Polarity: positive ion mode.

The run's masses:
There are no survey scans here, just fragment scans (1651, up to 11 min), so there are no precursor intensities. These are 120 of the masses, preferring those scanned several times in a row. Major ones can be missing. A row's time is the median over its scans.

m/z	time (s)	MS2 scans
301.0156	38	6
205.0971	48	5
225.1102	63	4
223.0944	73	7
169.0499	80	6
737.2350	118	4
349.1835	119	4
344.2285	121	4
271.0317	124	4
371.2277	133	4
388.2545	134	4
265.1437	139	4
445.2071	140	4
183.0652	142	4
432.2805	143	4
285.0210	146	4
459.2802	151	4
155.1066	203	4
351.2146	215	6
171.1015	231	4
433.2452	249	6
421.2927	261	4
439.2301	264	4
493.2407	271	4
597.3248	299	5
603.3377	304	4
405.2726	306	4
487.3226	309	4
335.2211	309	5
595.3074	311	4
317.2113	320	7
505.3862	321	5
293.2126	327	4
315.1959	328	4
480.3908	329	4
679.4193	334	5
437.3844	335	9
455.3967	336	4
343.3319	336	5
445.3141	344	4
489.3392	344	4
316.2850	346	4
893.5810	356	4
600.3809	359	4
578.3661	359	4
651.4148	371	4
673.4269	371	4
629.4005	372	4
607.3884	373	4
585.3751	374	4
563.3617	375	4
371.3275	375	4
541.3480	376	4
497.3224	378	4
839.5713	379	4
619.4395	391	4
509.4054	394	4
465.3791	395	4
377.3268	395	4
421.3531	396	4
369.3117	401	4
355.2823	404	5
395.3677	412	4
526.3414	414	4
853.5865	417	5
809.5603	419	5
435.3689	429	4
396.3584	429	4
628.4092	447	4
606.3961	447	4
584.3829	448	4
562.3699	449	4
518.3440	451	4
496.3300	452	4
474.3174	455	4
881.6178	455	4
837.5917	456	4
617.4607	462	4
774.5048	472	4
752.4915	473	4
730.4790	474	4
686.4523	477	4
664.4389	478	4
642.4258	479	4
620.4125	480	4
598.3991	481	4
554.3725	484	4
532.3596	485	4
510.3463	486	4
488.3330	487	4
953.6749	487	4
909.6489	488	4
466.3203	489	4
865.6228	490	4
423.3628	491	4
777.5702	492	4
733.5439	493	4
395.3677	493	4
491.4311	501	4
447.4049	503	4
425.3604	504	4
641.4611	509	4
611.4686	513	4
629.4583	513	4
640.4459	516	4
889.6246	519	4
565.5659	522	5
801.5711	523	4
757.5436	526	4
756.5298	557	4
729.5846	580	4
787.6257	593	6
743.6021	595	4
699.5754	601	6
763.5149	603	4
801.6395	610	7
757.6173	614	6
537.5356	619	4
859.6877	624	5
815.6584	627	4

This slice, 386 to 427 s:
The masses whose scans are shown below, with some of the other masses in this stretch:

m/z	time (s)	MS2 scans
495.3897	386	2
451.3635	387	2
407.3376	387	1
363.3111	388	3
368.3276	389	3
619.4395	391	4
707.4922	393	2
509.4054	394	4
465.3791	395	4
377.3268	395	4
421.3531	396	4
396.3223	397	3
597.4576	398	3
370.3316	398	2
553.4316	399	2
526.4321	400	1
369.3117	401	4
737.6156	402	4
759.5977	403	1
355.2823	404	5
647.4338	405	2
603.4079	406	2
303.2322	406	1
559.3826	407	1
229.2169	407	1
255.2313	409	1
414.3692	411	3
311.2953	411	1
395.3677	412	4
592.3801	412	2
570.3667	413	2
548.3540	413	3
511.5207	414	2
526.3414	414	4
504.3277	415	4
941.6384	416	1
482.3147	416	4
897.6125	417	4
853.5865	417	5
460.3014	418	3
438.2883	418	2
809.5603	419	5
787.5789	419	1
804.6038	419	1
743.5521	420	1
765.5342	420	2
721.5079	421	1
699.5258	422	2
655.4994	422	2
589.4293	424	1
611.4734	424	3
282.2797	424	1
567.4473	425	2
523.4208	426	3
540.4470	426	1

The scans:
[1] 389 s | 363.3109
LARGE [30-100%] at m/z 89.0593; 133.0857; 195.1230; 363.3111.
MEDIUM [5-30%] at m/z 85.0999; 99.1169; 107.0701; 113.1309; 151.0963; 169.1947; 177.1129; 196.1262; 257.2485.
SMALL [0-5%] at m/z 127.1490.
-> Tentatively 3,6,9,12-Tetraoxatetracosan-1-ol, CCCCCCCCCCCCOCCOCCOCCOCCO or a related isomer (C20H42O5, [M+H]+). Estimated probability 0.58. Likely class: Organooxygen compounds.
Peak formulas, by exact mass: 363.3111: C20H43O5+ precursor; 195.1230: C8H19O5+; 169.1947: C12H25+; 151.0963: C6H15O4+; 107.0701: C4H11O3+; 99.1169: C7H15+
Structure candidates for C20H42O5 [M+H]+, most likely first: 3,6,9,12-Tetraoxatetracosan-1-ol, CCCCCCCCCCCCOCCOCCOCCOCCO, p=0.41; not listed, p=0.59

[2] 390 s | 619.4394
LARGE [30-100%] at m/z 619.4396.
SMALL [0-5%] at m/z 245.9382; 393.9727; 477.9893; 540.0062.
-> Ion formula probably C31H64NaO10+. This ion alone may not settle the call.

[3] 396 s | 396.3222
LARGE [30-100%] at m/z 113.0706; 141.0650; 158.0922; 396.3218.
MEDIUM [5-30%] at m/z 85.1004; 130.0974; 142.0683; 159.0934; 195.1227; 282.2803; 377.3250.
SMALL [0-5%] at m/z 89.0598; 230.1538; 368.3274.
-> Ion formula probably C22H42N3O3+. Estimated probability 0.74. Likely class: Carboxylic acids and derivatives.
Peak formulas, by exact mass: 396.3218: C22H42N3O3+ precursor; 368.3274: C21H42N3O2+ (loss of CO); 158.0922: C6H12N3O2+; 141.0650: C6H9N2O2+; 130.0974: C5H12N3O+; 113.0706: C5H9N2O+; 85.1004: C6H13+

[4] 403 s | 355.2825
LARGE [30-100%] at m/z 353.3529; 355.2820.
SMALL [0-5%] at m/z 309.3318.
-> Ion formula probably C21H39O4+. This scan alone may not settle the call.

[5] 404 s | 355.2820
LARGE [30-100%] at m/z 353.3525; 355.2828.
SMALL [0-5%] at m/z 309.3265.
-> The ion is C19H40NaO4+. This ion alone may not settle the call.

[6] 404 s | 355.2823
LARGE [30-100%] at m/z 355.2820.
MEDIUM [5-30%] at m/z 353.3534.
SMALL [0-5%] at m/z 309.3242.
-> Ion formula probably C21H39O4+. This scan alone may not settle the call.

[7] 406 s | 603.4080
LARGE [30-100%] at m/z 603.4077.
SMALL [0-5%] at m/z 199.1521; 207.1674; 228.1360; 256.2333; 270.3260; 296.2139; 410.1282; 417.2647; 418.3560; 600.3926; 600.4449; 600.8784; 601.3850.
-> Ion formula probably C30H60NaO10+. This ion alone may not settle the call.

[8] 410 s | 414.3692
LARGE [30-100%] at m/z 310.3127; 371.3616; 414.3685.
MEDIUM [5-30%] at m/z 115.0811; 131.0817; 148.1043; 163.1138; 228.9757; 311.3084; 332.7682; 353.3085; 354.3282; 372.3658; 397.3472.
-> The ion is C23H48N3O3+. This scan alone may not settle the call.

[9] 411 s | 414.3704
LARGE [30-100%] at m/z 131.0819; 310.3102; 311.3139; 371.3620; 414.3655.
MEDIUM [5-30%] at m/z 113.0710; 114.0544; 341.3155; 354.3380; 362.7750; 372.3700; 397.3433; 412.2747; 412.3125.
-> Neutral losses: NH3 to 397.3433. Tentative formulas, best first: C23H48N3O3+ 0.59. The first would be C23H47N3O3 as [M+H]+. Under C23H48N3O3+: peaks explained: 397.3433 C23H45N2O3+, 371.3620 C22H47N2O2+, 341.3155 C20H41N2O2+, 310.3102 C20H40NO+, 131.0819 C5H11N2O2+, 114.0544 C5H8NO2+, 113.0710 C5H9N2O+. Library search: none.

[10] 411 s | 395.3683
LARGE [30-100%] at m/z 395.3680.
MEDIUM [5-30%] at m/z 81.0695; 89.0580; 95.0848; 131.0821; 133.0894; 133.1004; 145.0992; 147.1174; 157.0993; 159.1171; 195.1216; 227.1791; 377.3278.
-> The ion is C29H47+. This scan alone may not settle the call.

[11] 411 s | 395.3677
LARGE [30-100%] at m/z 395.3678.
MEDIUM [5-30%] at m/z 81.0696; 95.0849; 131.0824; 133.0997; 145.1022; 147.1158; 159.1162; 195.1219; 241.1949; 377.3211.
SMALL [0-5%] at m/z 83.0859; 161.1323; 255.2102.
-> Likely formula C29H50O2 ([M+H-2H2O]+, ion C29H47+).

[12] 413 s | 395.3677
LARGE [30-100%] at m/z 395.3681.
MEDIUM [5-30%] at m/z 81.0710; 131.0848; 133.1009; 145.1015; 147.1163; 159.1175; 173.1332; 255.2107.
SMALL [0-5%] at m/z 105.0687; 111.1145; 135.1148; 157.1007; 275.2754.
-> The ion is C29H47+. This scan alone may not settle the call. Estimated probability 0.93.
Peak formulas, by exact mass: 395.3681: C29H47+ precursor; 255.2107: C19H27+; 159.1175: C12H15+; 157.1007: C12H13+; 147.1163: C11H15+; 145.1015: C11H13+; 131.0848: C10H11+

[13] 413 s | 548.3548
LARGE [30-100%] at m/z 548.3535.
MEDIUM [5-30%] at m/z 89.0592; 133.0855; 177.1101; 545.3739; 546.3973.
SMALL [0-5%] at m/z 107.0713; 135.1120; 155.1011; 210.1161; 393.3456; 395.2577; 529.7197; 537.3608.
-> By mass alone: 135.1120 C5H15N2O2+, 89.0592 C4H9O2+. Possible markers: 89.0592 (polyethylene glycol unit). Formula: undetermined. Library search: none.

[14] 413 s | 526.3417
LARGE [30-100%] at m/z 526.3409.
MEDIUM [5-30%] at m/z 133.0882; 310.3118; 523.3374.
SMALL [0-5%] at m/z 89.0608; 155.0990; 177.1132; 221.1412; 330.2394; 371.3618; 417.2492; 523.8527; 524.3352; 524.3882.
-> Formula: undetermined. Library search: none.

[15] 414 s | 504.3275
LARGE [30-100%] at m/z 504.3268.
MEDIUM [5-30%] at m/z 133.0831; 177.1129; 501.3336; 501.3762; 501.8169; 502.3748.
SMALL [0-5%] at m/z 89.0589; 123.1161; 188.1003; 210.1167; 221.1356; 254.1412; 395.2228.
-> By mass alone: 123.1161 C9H15+, 89.0589 C4H9O2+. Possible markers: 89.0589 (polyethylene glycol unit). Formula: undetermined. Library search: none.

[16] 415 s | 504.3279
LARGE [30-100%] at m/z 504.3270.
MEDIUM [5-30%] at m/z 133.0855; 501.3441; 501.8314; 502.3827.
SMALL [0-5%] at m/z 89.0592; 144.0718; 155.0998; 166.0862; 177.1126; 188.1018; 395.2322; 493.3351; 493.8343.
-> By mass alone: 89.0592 C4H9O2+. Possible markers: 89.0592 (polyethylene glycol unit). Formula: undetermined. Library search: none.

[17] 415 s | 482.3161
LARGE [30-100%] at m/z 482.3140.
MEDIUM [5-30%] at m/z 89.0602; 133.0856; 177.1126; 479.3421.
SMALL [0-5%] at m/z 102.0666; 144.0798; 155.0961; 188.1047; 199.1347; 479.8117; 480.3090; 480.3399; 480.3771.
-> By mass alone: 89.0602 C4H9O2+. Possible markers: 89.0602 (polyethylene glycol unit). Formula: undetermined. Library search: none.

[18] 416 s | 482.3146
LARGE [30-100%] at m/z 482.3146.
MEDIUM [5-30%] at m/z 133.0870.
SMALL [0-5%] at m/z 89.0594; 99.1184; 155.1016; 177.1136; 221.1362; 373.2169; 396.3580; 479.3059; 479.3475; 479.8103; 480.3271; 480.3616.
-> By mass alone: 89.0594 C4H9O2+. Possible markers: 89.0594 (polyethylene glycol unit). Formula: undetermined. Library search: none.

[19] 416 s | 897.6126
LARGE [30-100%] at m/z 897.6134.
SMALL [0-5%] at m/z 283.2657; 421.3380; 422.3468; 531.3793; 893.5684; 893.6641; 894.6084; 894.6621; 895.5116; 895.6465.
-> Ion formula probably C44H90NaO16+. This ion alone may not settle the call.

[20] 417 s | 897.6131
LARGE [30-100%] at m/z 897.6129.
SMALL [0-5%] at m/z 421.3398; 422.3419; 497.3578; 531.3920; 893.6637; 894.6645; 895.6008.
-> Ion formula probably C44H90NaO16+. This ion alone may not settle the call.

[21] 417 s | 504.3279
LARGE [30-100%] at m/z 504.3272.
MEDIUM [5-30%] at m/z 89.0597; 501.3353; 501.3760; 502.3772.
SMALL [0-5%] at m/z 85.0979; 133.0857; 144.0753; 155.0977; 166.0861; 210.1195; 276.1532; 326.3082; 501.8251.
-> By mass alone: 89.0597 C4H9O2+. Possible markers: 89.0597 (polyethylene glycol unit). Formula: undetermined. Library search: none.

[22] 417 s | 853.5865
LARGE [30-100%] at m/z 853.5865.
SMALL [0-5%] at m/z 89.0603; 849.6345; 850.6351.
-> Ion formula probably C42H86NaO15+. This ion alone may not settle the call.

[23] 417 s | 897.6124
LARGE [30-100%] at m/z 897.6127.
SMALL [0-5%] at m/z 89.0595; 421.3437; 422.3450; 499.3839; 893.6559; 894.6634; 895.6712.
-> Ion formula probably C44H90NaO16+. This ion alone may not settle the call.

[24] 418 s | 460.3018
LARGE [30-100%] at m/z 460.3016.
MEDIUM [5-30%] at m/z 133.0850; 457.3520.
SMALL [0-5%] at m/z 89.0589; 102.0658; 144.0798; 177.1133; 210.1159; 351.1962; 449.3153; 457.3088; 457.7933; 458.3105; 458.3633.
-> By mass alone: 144.0798 C10H10N+, 102.0658 C3H8N3O+, 89.0589 C4H9O2+. Possible markers: 89.0589 (polyethylene glycol unit). Formula: undetermined. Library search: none.

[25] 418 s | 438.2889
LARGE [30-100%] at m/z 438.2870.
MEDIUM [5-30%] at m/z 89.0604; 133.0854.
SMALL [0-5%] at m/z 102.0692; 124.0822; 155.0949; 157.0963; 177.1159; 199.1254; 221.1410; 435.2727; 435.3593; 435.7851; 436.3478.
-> Formula: undetermined. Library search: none.

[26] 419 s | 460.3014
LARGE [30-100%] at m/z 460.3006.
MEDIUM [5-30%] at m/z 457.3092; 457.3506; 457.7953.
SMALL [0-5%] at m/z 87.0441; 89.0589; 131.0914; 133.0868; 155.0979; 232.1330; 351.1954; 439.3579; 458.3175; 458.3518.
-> By mass alone: 89.0589 C4H9O2+, 87.0441 C4H7O2+. Possible markers: 89.0589 (polyethylene glycol unit). Formula: undetermined. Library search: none.

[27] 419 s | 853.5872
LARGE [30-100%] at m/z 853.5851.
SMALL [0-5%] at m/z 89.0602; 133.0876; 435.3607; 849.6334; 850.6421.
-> Ion formula probably C42H86NaO15+. This ion alone may not settle the call.

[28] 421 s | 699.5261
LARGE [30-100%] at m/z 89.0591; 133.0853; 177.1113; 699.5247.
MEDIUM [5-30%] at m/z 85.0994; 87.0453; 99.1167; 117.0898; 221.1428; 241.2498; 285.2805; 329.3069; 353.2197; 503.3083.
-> Likely formula C36H74O12 ([M+H]+, ion C36H75O12+). This scan alone may not settle the call. Estimated probability 0.70.
Peak formulas, by exact mass: 699.5247: C36H75O12+ precursor; 117.0898: C6H13O2+; 99.1167: C7H15+; 89.0591: C4H9O2+
Structure candidates for C36H74O12 [M+H]+, most likely first: CCCCCCCCCCCCCCOCCOCCOCCOCCOCCOCCOCCOCCOCCOCCOCCO, p=0.10; CCCCCCCCCCCCOCCCCOCCOCCOCCOCCOCCOCCOCCOCCOCCOCCO, p=0.03; not listed, p=0.87

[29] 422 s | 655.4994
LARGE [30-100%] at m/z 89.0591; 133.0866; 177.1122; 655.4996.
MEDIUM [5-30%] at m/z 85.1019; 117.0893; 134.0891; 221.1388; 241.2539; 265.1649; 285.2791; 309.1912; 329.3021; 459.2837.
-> Ion formula probably C34H71O11+. This scan alone may not settle the call. Estimated probability 0.81.
Peak formulas, by exact mass: 655.4996: C34H71O11+ precursor; 309.1912: C14H29O7+; 285.2791: C18H37O2+; 265.1649: C12H25O6+; 221.1388: C10H21O5+; 89.0591: C4H9O2+; 85.1019: C6H13+
Structure candidates for C34H70O11 [M+H]+, most likely first: CCCCCCCCCCCCCCOCCOCCOCCOCCOCCOCCOCCOCCOCCOCCO, p=0.27; not listed, p=0.73

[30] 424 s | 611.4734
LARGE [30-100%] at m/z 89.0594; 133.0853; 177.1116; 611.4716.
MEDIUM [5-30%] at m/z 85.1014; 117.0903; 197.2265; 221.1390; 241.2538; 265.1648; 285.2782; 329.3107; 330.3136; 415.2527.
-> [M+H]+ of C32H66O10; probably CCCCCCCCCCCCCCOCCOCCOCCOCCOCCOCCOCCOCCOCCO or a near isomer. Estimated probability 0.72. Likely class: Organooxygen compounds.
Peak formulas, by exact mass: 611.4716: C32H67O10+ precursor; 415.2527: C18H39O10+; 285.2782: C18H37O2+; 265.1648: C12H25O6+; 197.2265: C14H29+; 117.0903: C6H13O2+; 89.0594: C4H9O2+; 85.1014: C6H13+

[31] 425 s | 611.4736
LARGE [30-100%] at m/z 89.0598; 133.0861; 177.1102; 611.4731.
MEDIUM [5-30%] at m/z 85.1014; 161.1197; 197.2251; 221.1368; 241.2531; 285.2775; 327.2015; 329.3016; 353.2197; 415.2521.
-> [M+H]+ of C32H66O10; probably CCCCCCCCCCCCCCOCCOCCOCCOCCOCCOCCOCCOCCOCCO or a near isomer. Estimated probability 0.71. Likely class: Organooxygen compounds.
Peak formulas, by exact mass: 611.4731: C32H67O10+ precursor; 415.2521: C18H39O10+; 327.2015: C14H31O8+; 285.2775: C18H37O2+; 241.2531: C16H33O+; 197.2251: C14H29+; 89.0598: C4H9O2+; 85.1014: C6H13+

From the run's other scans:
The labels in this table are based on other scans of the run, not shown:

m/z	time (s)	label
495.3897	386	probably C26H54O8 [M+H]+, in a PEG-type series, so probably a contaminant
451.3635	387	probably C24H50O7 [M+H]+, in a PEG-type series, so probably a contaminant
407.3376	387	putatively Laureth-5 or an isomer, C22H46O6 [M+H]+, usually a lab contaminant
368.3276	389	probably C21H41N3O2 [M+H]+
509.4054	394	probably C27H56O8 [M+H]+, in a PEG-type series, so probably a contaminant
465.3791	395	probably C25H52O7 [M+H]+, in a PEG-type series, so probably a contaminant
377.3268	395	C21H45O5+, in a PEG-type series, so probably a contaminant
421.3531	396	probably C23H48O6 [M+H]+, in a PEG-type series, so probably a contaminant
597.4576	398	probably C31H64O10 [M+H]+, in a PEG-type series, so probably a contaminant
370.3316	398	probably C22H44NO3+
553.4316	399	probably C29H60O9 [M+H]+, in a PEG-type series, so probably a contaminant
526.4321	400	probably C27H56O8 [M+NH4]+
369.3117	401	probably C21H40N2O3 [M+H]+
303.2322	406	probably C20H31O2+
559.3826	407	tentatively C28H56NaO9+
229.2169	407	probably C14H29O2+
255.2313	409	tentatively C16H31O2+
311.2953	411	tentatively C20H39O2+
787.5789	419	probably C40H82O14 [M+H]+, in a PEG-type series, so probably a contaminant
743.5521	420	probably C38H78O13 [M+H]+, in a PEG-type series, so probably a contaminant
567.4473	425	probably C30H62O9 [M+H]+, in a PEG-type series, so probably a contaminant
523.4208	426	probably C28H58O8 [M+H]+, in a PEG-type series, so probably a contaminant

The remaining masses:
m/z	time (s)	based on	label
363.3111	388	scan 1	tentatively 3,6,9,12-Tetraoxatetracosan-1-ol or an isomer, C20H42O5 [M+H]+, usually a lab contaminant
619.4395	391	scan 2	tentatively C31H64NaO10+
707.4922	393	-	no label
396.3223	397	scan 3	tentatively C22H42N3O3+
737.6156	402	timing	probably [2M+H]+ of the molecule that gives 369.3117 (C21H40N2O3)
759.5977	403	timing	probably [2M+Na]+ of the molecule that gives 369.3117 (C21H40N2O3)
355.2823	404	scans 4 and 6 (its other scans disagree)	tentatively C21H39O4+
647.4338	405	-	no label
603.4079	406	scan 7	tentatively C30H60NaO10+
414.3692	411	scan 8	probably C23H48N3O3+
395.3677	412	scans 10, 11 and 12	probably C29H50O2 [M+H-2H2O]+
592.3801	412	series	probably a PEG-type polymer or detergent, one of a series 44.026 Da apart in neutral mass
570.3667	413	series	probably a PEG-type polymer or detergent, one of a series 44.026 Da apart in neutral mass
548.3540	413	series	probably a PEG-type polymer or detergent, one of a series 44.026 Da apart in neutral mass
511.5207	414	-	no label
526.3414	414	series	probably a PEG-type polymer or detergent, one of a series 44.026 Da apart in neutral mass
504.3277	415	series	probably a PEG-type polymer or detergent, one of a series 44.026 Da apart in neutral mass
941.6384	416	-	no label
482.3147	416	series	probably a PEG-type polymer or detergent, one of a series 44.026 Da apart in neutral mass
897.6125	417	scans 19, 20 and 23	tentatively C44H90NaO16+
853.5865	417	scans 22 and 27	tentatively C42H86NaO15+
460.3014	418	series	probably a PEG-type polymer or detergent, one of a series 44.026 Da apart in neutral mass
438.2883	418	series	probably a PEG-type polymer or detergent, one of a series 44.026 Da apart in neutral mass
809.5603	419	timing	probably [M+Na]+ of the molecule that gives 787.5789 (C40H82O14), in a PEG-type series, so probably a contaminant
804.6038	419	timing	probably [M+NH4]+ of the molecule that gives 787.5789 (C40H82O14), in a PEG-type series, so probably a contaminant
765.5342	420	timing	probably [M+Na]+ of the molecule that gives 743.5521 (C38H78O13), in a PEG-type series, so probably a contaminant
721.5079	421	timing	probably [M+Na]+ of the molecule that gives 699.5258 (C36H74O12), in a PEG-type series, so probably a contaminant
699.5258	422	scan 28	probably C36H74O12 [M+H]+, in a PEG-type series, so probably a contaminant
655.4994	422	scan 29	tentatively C34H71O11+, in a PEG-type series, so probably a contaminant
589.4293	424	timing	probably [M+Na]+ of the molecule that gives 567.4473 (C30H62O9), in a PEG-type series, so probably a contaminant
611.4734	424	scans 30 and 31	likely CCCCCCCCCCCCCCOCCOCCOCCOCCOCCOCCOCCOCCOCCO or an isomer, C32H66O10 [M+H]+, usually a lab contaminant
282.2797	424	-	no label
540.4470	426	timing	probably [M+NH4]+ of the molecule that gives 523.4208 (C28H58O8), in a PEG-type series, so probably a contaminant

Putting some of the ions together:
- At 401 s, 3 masses probably come from one molecule, C21H40N2O3: 369.3117 [M+H]+, 737.6156 [2M+H]+ and 759.5977 [2M+Na]+.
- At 419 s, 3 masses probably come from one molecule, C40H82O14, in a PEG-type series, so probably a contaminant: 787.5789 [M+H]+, 809.5603 [M+Na]+ and 804.6038 [M+NH4]+.
- At 420 s, 2 masses probably come from one molecule, C38H78O13, in a PEG-type series, so probably a contaminant: 743.5521 [M+H]+ and 765.5342 [M+Na]+.
- At 422 s, 2 masses probably come from one molecule, C36H74O12, in a PEG-type series, so probably a contaminant: 699.5258 [M+H]+ and 721.5079 [M+Na]+.
- At 425 s, 2 masses probably come from one molecule, C30H62O9, in a PEG-type series, so probably a contaminant: 567.4473 [M+H]+ and 589.4293 [M+Na]+.
- At 426 s, 2 masses probably come from one molecule, C28H58O8, in a PEG-type series, so probably a contaminant: 523.4208 [M+H]+ and 540.4470 [M+NH4]+.